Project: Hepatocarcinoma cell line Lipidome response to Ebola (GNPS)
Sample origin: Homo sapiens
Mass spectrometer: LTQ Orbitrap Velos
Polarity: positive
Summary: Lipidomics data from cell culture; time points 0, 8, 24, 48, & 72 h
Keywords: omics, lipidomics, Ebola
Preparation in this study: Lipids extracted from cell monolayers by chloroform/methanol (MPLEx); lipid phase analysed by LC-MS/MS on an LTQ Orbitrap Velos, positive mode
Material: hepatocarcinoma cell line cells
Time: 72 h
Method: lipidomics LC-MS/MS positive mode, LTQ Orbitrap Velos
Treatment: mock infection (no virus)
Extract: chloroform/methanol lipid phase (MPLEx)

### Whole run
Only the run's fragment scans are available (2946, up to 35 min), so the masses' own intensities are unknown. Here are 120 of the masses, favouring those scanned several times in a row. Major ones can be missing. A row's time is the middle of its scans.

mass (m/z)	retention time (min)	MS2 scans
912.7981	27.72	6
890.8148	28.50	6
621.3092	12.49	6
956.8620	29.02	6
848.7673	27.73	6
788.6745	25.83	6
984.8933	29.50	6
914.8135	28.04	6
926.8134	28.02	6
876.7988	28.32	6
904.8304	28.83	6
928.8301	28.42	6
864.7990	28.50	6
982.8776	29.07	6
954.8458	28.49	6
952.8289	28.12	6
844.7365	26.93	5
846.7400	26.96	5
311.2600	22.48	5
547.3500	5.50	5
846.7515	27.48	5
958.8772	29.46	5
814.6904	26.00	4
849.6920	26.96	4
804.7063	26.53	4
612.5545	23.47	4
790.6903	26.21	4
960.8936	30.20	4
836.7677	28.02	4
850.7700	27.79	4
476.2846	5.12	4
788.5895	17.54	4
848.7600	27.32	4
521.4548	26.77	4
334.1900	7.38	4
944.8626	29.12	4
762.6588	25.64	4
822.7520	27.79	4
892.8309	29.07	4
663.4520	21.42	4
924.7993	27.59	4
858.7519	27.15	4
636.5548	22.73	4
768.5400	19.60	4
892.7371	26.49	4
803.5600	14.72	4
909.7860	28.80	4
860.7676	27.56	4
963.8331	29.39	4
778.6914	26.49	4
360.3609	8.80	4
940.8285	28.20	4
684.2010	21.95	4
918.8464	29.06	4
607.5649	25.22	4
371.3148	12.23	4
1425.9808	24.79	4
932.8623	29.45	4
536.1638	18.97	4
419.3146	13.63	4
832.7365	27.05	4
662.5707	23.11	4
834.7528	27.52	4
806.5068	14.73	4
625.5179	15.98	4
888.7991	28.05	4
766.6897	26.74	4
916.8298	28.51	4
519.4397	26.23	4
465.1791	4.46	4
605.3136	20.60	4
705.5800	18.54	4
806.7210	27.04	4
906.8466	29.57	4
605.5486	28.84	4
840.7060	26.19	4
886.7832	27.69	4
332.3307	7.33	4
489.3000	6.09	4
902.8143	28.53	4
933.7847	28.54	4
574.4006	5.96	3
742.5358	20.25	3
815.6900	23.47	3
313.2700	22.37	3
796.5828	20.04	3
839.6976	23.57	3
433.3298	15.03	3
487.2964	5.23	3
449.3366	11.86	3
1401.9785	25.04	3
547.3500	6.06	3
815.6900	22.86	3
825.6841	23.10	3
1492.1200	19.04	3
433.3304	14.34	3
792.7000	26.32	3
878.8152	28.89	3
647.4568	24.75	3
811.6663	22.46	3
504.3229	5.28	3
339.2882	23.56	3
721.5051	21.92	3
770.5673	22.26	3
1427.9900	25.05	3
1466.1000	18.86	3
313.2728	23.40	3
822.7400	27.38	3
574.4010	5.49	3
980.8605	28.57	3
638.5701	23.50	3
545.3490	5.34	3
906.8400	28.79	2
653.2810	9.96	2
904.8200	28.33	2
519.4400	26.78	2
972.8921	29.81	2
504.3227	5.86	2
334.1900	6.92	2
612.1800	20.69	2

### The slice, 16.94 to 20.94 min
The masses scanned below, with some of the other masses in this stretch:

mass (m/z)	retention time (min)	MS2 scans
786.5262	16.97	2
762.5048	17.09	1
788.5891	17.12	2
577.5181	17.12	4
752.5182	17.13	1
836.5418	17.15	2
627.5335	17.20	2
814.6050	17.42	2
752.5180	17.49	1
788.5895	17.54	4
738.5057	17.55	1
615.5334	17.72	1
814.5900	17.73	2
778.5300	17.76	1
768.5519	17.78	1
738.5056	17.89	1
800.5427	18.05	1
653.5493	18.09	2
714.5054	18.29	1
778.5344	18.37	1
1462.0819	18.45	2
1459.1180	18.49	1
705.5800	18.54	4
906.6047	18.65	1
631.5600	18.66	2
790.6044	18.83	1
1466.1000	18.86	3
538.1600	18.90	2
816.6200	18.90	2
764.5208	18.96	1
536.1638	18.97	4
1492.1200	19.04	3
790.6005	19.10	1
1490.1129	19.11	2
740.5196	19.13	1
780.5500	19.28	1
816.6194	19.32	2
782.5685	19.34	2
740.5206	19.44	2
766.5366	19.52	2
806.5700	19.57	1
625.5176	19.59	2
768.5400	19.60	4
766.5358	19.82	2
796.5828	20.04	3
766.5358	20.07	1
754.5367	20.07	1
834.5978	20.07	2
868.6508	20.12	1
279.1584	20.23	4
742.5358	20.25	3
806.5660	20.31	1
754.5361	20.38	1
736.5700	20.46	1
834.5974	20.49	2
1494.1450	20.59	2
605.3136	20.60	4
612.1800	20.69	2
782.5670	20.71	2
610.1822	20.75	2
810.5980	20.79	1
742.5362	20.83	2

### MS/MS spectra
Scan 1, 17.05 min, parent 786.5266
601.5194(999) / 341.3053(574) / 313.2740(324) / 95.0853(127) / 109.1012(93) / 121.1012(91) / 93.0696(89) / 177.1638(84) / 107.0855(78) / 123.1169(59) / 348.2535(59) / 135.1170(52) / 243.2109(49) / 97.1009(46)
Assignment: [M+H]+ of PS 36:3, C42H76NO10P (rule-based lipid annotation).
Peak formulas, by exact mass:
93.0696 = C7H9+
95.0853 = C7H11+
97.1009 = C7H13+
107.0855 = C8H11+
109.1012 = C8H13+
121.1012 = C9H13+
123.1169 = C9H15+
135.1170 = C10H15+
177.1638 = C13H21+
243.2109 = C18H27+
313.2740 = C19H37O3+
341.3053 = C21H41O3+
348.2535 = C21H34NO3+
601.5194 = C39H69O4+

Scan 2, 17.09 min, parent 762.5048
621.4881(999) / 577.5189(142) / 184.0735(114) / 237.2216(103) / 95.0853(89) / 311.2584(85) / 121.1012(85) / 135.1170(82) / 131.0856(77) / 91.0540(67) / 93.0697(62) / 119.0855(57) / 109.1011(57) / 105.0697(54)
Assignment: Ion formula C43H73NO8P+; adduct and structure open. Estimated probability 1.00. Likely class: Glycerophospholipids.
Peak formulas, by exact mass:
91.0540 = C7H7+
93.0697 = C7H9+
95.0853 = C7H11+
105.0697 = C8H9+
109.1011 = C8H13+
119.0855 = C9H11+
121.1012 = C9H13+
131.0856 = C10H11+
135.1170 = C10H15+
184.0735 = C5H15NO4P+
237.2216 = C16H29O+
311.2584 = C19H35O3+
577.5189 = C37H69O4+
621.4881 = C41H65O4+

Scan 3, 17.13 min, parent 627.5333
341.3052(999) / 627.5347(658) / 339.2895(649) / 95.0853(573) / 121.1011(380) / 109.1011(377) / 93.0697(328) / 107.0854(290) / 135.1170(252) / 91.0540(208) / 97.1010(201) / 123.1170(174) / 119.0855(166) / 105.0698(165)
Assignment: Likely formula C41H72O5 ([M+H-H2O]+, ion C41H71O4+). Estimated probability 0.95.
Peak formulas, by exact mass:
91.0540 = C7H7+
93.0697 = C7H9+
95.0853 = C7H11+
97.1010 = C7H13+
105.0698 = C8H9+
107.0854 = C8H11+
109.1011 = C8H13+
119.0855 = C9H11+
121.1011 = C9H13+
123.1170 = C9H15+
135.1170 = C10H15+
339.2895 = C21H39O3+
341.3052 = C21H41O3+
627.5347 = precursor

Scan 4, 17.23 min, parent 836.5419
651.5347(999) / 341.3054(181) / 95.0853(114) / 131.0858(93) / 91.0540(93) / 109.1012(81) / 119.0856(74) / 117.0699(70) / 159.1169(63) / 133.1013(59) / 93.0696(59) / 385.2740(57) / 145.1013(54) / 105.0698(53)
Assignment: Lipid: PS 40:6 (C46H78NO10P, [M+H]+).
Peak formulas, by exact mass:
91.0540 = C7H7+
93.0696 = C7H9+
95.0853 = C7H11+
105.0698 = C8H9+
109.1012 = C8H13+
117.0699 = C9H9+
119.0856 = C9H11+
131.0858 = C10H11+
133.1013 = C10H13+
145.1013 = C11H13+
159.1169 = C12H15+
341.3054 = C21H41O3+
385.2740 = C25H37O3+

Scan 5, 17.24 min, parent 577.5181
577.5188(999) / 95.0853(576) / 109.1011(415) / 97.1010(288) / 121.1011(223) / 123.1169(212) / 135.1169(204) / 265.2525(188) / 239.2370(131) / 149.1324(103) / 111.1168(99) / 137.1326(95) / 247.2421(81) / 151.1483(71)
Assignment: Ion formula C37H69O4+; adduct and structure open. Estimated probability 1.00. Likely class: Glycerolipids.
Peak formulas, by exact mass:
95.0853 = C7H11+
97.1010 = C7H13+
109.1011 = C8H13+
111.1168 = C8H15+
121.1011 = C9H13+
123.1169 = C9H15+
135.1169 = C10H15+
137.1326 = C10H17+
149.1324 = C11H17+
151.1483 = C11H19+
239.2370 = C16H31O+
247.2421 = C18H31+
265.2525 = C18H33O+
577.5188 = precursor

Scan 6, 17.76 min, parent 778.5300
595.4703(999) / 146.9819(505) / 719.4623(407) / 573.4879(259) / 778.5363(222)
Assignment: Ion formula probably C42H78NNaO8P+. Estimated probability 0.51.
Peak formulas, by exact mass:
146.9819 = C2H5NaO4P+
573.4879 = C37H65O4+
719.4623 = C39H69NaO8P+ (loss of C3H9N)
778.5363 = precursor

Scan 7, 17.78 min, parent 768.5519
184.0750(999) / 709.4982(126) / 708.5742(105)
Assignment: Likely formula C43H78NO8P ([M+H]+, ion C43H79NO8P+). Estimated probability 0.96. Likely class: Glycerophospholipids.
Peak formulas, by exact mass:
184.0750 = C12H10NO+

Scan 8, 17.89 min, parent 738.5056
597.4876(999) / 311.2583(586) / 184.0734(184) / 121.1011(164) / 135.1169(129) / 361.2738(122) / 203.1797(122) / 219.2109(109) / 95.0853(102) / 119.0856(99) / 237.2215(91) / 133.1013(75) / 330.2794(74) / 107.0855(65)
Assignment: Ion formula C41H73NO8P+; adduct and structure open. Estimated probability 1.00. Likely class: Glycerophospholipids.
Peak formulas, by exact mass:
95.0853 = C7H11+
107.0855 = C8H11+
119.0856 = C9H11+
121.1011 = C9H13+
133.1013 = C10H13+
135.1169 = C10H15+
184.0734 = C5H15NO4P+
203.1797 = C15H23+
219.2109 = C16H27+
237.2215 = C16H29O+
311.2583 = C19H35O3+
330.2794 = C22H36NO+
361.2738 = C23H37O3+
597.4876 = C39H65O4+

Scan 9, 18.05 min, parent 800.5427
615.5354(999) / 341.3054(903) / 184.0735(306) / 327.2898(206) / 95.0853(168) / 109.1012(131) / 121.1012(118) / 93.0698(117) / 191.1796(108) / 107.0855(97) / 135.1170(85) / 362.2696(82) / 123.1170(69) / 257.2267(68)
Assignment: Fragments are those of a phosphatidylserine. Mass fits PS 37:3, C43H78NO10P, as [M+H]+.
Peak formulas, by exact mass:
93.0698 = C7H9+
95.0853 = C7H11+
107.0855 = C8H11+
109.1012 = C8H13+
121.1012 = C9H13+
123.1170 = C9H15+
135.1170 = C10H15+
191.1796 = C14H23+
257.2267 = C19H29+
327.2898 = C20H39O3+
341.3054 = C21H41O3+
362.2696 = C22H36NO3+
615.5354 = C40H71O4+

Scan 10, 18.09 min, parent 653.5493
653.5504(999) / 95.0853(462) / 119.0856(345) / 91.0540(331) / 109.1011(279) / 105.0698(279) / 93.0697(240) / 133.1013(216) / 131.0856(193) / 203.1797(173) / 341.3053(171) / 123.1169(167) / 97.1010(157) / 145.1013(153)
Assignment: Ion formula C43H73O4+; adduct and structure open. Estimated probability 0.98.
Peak formulas, by exact mass:
91.0540 = C7H7+
93.0697 = C7H9+
95.0853 = C7H11+
97.1010 = C7H13+
105.0698 = C8H9+
109.1011 = C8H13+
119.0856 = C9H11+
123.1169 = C9H15+
131.0856 = C10H11+
133.1013 = C10H13+
145.1013 = C11H13+
203.1797 = C15H23+
341.3053 = C21H41O3+
653.5504 = precursor

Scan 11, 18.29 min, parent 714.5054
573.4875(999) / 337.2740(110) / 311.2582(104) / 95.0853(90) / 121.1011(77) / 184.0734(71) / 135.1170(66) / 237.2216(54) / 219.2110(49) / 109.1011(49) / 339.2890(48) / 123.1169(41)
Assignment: Ion formula C39H73NO8P+; adduct and structure open. Estimated probability 1.00.
Peak formulas, by exact mass:
95.0853 = C7H11+
109.1011 = C8H13+
121.1011 = C9H13+
123.1169 = C9H15+
135.1170 = C10H15+
184.0734 = C5H15NO4P+
219.2110 = C16H27+
237.2216 = C16H29O+
311.2582 = C19H35O3+
337.2740 = C21H37O3+
339.2890 = C21H39O3+
573.4875 = C37H65O4+

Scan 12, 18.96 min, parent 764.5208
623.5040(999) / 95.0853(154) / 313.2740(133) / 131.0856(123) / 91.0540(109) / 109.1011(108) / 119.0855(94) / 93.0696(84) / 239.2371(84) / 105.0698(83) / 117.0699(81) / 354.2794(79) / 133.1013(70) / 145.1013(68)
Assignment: [M+H]+ of PE 38:6, C43H74NO8P (rule-based lipid annotation).
Peak formulas, by exact mass:
91.0540 = C7H7+
93.0696 = C7H9+
95.0853 = C7H11+
105.0698 = C8H9+
109.1011 = C8H13+
117.0699 = C9H9+
119.0855 = C9H11+
131.0856 = C10H11+
133.1013 = C10H13+
145.1013 = C11H13+
239.2371 = C16H31O+
313.2740 = C19H37O3+
354.2794 = C24H36NO+
623.5040 = C41H67O4+

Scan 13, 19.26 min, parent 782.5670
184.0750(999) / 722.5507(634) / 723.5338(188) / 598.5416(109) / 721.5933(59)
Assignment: [M+H]+ of PC 36:4, C44H80NO8P. Estimated probability 0.95.
Peak formulas, by exact mass:
184.0750 = C12H10NO+
598.5416 = C36H72NO5+
722.5507 = C42H77NO6P+ (loss of C2H4O2)
723.5338 = C42H76O7P+ (loss of C2H5NO)

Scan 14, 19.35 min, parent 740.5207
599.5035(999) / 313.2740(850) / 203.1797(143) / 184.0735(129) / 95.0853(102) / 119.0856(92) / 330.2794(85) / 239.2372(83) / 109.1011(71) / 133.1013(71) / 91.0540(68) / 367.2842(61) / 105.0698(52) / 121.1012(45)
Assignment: Ion formula C41H75NO8P+; adduct and structure open. Estimated probability 1.00. Likely class: Glycerophospholipids.
Peak formulas, by exact mass:
91.0540 = C7H7+
95.0853 = C7H11+
105.0698 = C8H9+
109.1011 = C8H13+
119.0856 = C9H11+
121.1012 = C9H13+
133.1013 = C10H13+
184.0735 = C5H15NO4P+
203.1797 = C15H23+
239.2372 = C16H31O+
313.2740 = C19H37O3+
330.2794 = C22H36NO+
367.2842 = C22H39O4+
599.5035 = C39H67O4+

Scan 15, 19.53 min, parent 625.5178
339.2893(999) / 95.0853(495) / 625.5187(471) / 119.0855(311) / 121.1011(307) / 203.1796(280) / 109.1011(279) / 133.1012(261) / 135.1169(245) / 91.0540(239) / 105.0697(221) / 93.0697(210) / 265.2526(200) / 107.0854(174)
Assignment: Ion formula C41H69O4+; adduct and structure open. Estimated probability 0.98.
Peak formulas, by exact mass:
91.0540 = C7H7+
93.0697 = C7H9+
95.0853 = C7H11+
105.0697 = C8H9+
107.0854 = C8H11+
109.1011 = C8H13+
119.0855 = C9H11+
121.1011 = C9H13+
133.1012 = C10H13+
135.1169 = C10H15+
203.1796 = C15H23+
265.2526 = C18H33O+
339.2893 = C21H39O3+
625.5187 = precursor

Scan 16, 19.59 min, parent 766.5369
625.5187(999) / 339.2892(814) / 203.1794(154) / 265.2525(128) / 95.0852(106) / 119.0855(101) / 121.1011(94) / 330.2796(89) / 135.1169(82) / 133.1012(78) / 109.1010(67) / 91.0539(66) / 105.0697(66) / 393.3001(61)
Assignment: Ion formula C43H77NO8P+; adduct and structure open. Estimated probability 1.00. Likely class: Glycerophospholipids.
Peak formulas, by exact mass:
91.0539 = C7H7+
95.0852 = C7H11+
105.0697 = C8H9+
109.1010 = C8H13+
119.0855 = C9H11+
121.1011 = C9H13+
133.1012 = C10H13+
135.1169 = C10H15+
203.1794 = C15H23+
265.2525 = C18H33O+
330.2796 = C22H36NO+
339.2892 = C21H39O3+
393.3001 = C24H41O4+
625.5187 = C41H69O4+

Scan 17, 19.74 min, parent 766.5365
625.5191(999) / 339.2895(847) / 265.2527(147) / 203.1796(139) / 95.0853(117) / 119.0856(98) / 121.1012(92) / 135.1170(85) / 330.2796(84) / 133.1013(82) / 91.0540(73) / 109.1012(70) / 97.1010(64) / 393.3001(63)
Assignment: [M+H]+ of PE 38:5, C43H76NO8P (rule-based lipid annotation).
Peak formulas, by exact mass:
91.0540 = C7H7+
95.0853 = C7H11+
97.1010 = C7H13+
109.1012 = C8H13+
119.0856 = C9H11+
121.1012 = C9H13+
133.1013 = C10H13+
135.1170 = C10H15+
203.1796 = C15H23+
265.2527 = C18H33O+
330.2796 = C22H36NO+
339.2895 = C21H39O3+
393.3001 = C24H41O4+
625.5191 = C41H69O4+

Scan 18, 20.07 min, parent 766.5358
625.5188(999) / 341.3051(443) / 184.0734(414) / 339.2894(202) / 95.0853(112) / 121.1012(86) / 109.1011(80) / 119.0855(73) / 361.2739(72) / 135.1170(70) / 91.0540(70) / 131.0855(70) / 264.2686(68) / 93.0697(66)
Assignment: Ion formula C43H77NO8P+; adduct and structure open. Estimated probability 1.00.
Peak formulas, by exact mass:
91.0540 = C7H7+
93.0697 = C7H9+
95.0853 = C7H11+
109.1011 = C8H13+
119.0855 = C9H11+
121.1012 = C9H13+
131.0855 = C10H11+
135.1170 = C10H15+
184.0734 = C5H15NO4P+
264.2686 = C18H34N+
339.2894 = C21H39O3+
341.3051 = C21H41O3+
361.2739 = C23H37O3+
625.5188 = C41H69O4+

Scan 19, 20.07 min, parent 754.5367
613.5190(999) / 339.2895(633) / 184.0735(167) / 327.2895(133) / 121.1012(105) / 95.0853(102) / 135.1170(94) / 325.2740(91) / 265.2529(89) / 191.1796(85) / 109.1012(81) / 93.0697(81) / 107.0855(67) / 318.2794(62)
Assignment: Ion formula C42H77NO8P+; adduct and structure open. Estimated probability 0.99.
Peak formulas, by exact mass:
93.0697 = C7H9+
95.0853 = C7H11+
107.0855 = C8H11+
109.1012 = C8H13+
121.1012 = C9H13+
135.1170 = C10H15+
184.0735 = C5H15NO4P+
191.1796 = C14H23+
265.2529 = C18H33O+
318.2794 = C21H36NO+
325.2740 = C20H37O3+
327.2895 = C20H39O3+
339.2895 = C21H39O3+
613.5190 = C40H69O4+

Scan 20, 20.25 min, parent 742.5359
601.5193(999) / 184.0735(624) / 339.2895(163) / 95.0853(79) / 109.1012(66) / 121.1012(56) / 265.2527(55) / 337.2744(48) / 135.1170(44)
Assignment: Ion formula C41H77NO8P+; adduct and structure open. Estimated probability 1.00.
Peak formulas, by exact mass:
95.0853 = C7H11+
109.1012 = C8H13+
121.1012 = C9H13+
135.1170 = C10H15+
184.0735 = C5H15NO4P+
265.2527 = C18H33O+
337.2744 = C21H37O3+
339.2895 = C21H39O3+
601.5193 = C39H69O4+

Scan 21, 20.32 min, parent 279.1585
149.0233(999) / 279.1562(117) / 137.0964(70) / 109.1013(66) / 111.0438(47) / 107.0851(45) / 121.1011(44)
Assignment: Tentatively Dibutyl phthalate, CCCCOC(=O)c1ccccc1C(=O)OCCCC or a related isomer (C16H22O4, [M+H]+). Estimated probability 0.51.
Peak formulas, by exact mass:
107.0851 = C8H11+
109.1013 = C8H13+
111.0438 = C6H7O2+
121.1011 = C9H13+
137.0964 = C9H13O+
149.0233 = C8H5O3+
279.1562 = precursor

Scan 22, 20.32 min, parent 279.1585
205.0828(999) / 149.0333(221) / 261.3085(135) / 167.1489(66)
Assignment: Ion formula C16H23O4+; adduct and structure open. A better scan would help confirm this. Much of the strong signal is not assigned to this ion.

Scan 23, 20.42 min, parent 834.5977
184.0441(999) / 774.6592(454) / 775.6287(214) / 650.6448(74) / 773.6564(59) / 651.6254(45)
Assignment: Ion formula C48H85NO8P+; adduct and structure open. A better scan would help confirm this.

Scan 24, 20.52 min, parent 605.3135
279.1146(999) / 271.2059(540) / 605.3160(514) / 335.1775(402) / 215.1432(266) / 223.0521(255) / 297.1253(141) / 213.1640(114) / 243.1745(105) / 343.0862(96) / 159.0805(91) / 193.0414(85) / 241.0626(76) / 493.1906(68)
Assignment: Putatively Bis (2,4-di-tert-butylphenyl) pentaerythritol diphosphite (C33H50O6P2, [M+H]+): CC(C)(C)c1ccc(OP2OCC3(CO2)COP(Oc2ccc(C(C)(C)C)cc2C(C)(C)C)OC3)c(C(C)(C)C)c1 Stereochemistry is not determined.
Peak formulas, by exact mass:
159.0805 = C11H11O+
213.1640 = C16H21+
215.1432 = C15H19O+
223.0521 = C11H12O3P+
243.1745 = C17H23O+
271.2059 = C19H27O+
279.1146 = C15H20O3P+
335.1775 = C19H28O3P+
605.3160 = precursor

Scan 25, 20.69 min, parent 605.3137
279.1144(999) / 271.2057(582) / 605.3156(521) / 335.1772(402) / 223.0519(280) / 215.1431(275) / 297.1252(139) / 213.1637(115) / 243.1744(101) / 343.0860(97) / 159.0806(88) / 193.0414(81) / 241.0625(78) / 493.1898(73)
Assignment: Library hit: Bis (2,4-di-tert-butylphenyl) pentaerythritol diphosphite; C33H50O6P2; [M+H]+; CC(C)(C)c1ccc(OP2OCC3(CO2)COP(Oc2ccc(C(C)(C)C)cc2C(C)(C)C)OC3)c(C(C)(C)C)c1.
Peak formulas, by exact mass:
159.0806 = C11H11O+
213.1637 = C16H21+
215.1431 = C15H19O+
223.0519 = C11H12O3P+
243.1744 = C17H23O+
271.2057 = C19H27O+
279.1144 = C15H20O3P+
335.1772 = C19H28O3P+
605.3156 = precursor

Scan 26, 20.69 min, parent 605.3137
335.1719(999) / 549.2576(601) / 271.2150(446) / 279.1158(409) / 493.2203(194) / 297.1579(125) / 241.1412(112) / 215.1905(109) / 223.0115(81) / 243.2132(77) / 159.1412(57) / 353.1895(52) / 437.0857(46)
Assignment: Ion formula C33H51O6P2+; adduct and structure open. A better scan would help confirm this.

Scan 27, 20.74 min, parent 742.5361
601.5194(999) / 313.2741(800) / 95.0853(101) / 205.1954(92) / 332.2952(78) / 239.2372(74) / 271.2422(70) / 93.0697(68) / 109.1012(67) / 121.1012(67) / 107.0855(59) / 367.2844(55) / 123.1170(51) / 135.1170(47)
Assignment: [M+H]+ of PE 36:3, C41H76NO8P (rule-based lipid annotation). Only the total of carbons and double bonds is known.
Peak formulas, by exact mass:
93.0697 = C7H9+
95.0853 = C7H11+
107.0855 = C8H11+
109.1012 = C8H13+
121.1012 = C9H13+
123.1170 = C9H15+
135.1170 = C10H15+
205.1954 = C15H25+
239.2372 = C16H31O+
271.2422 = C20H31+
313.2741 = C19H37O3+
332.2952 = C22H38NO+
367.2844 = C22H39O4+
601.5194 = C39H69O4+

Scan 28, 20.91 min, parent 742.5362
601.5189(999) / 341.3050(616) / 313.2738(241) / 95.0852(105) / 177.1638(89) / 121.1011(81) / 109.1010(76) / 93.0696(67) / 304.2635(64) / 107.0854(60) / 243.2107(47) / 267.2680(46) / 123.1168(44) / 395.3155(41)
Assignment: Fragments are those of a phosphatidylethanolamine. Mass fits PE 36:3, C41H76NO8P, as [M+H]+.
Peak formulas, by exact mass:
93.0696 = C7H9+
95.0852 = C7H11+
107.0854 = C8H11+
109.1010 = C8H13+
121.1011 = C9H13+
123.1168 = C9H15+
177.1638 = C13H21+
243.2107 = C18H27+
267.2680 = C18H35O+
304.2635 = C20H34NO+
313.2738 = C19H37O3+
341.3050 = C21H41O3+
395.3155 = C24H43O4+
601.5189 = C39H69O4+

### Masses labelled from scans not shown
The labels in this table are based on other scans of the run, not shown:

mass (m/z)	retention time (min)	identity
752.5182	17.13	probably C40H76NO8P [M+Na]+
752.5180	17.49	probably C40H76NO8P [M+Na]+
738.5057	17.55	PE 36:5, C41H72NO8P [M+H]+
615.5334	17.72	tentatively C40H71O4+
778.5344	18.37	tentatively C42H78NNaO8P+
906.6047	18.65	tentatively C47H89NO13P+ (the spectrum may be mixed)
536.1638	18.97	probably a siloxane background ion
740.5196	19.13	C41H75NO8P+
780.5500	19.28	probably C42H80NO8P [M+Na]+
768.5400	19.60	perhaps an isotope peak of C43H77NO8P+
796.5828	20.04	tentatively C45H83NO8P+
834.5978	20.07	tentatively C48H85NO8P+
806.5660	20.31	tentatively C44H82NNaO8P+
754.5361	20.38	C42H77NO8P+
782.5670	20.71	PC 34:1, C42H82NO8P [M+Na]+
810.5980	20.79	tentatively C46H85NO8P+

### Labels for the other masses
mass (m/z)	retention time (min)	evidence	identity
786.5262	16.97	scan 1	PS 36:3, C42H76NO10P [M+H]+
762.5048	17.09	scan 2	C43H73NO8P+
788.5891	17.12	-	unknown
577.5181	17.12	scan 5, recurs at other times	C37H69O4+ (perhaps background, or a peak's tail)
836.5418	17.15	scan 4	PS 40:6, C46H78NO10P [M+H]+
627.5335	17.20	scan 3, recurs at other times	probably C41H72O5 [M+H-H2O]+ (perhaps background, or a peak's tail)
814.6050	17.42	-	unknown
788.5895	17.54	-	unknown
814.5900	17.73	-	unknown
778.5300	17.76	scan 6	tentatively C42H78NNaO8P+
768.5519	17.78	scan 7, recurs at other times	probably C43H78NO8P [M+H]+ (perhaps background, or a peak's tail)
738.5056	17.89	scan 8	C41H73NO8P+
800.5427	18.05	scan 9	PS 37:3, C43H78NO10P [M+H]+
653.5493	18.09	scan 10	C43H73O4+
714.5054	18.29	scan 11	C39H73NO8P+
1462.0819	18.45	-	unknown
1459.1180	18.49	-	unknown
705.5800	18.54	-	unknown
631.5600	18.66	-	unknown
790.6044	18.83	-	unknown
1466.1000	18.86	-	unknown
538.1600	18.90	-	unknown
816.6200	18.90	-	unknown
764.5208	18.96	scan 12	PE 38:6, C43H74NO8P [M+H]+
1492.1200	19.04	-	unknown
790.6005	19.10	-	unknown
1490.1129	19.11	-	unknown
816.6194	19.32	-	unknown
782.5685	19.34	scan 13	PC 36:4, C44H80NO8P [M+H]+
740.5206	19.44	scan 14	C41H75NO8P+
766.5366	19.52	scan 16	C43H77NO8P+
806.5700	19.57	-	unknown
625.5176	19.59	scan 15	C41H69O4+
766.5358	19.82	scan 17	PE 38:5, C43H76NO8P [M+H]+
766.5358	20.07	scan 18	C43H77NO8P+
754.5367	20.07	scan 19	C42H77NO8P+
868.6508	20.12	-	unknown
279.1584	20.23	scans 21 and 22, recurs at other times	tentatively Dibutyl phthalate or an isomer, C16H22O4 [M+H]+, usually a lab contaminant (perhaps background, or a peak's tail)
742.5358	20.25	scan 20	C41H77NO8P+
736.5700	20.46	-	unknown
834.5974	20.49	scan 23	probably C48H85NO8P+
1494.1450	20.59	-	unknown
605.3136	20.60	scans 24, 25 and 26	putatively Bis (2,4-di-tert-butylphenyl) pentaerythritol diphosphite, C33H50O6P2 [M+H]+, usually a lab contaminant
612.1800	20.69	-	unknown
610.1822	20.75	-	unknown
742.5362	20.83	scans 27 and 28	PE 36:3, C41H76NO8P [M+H]+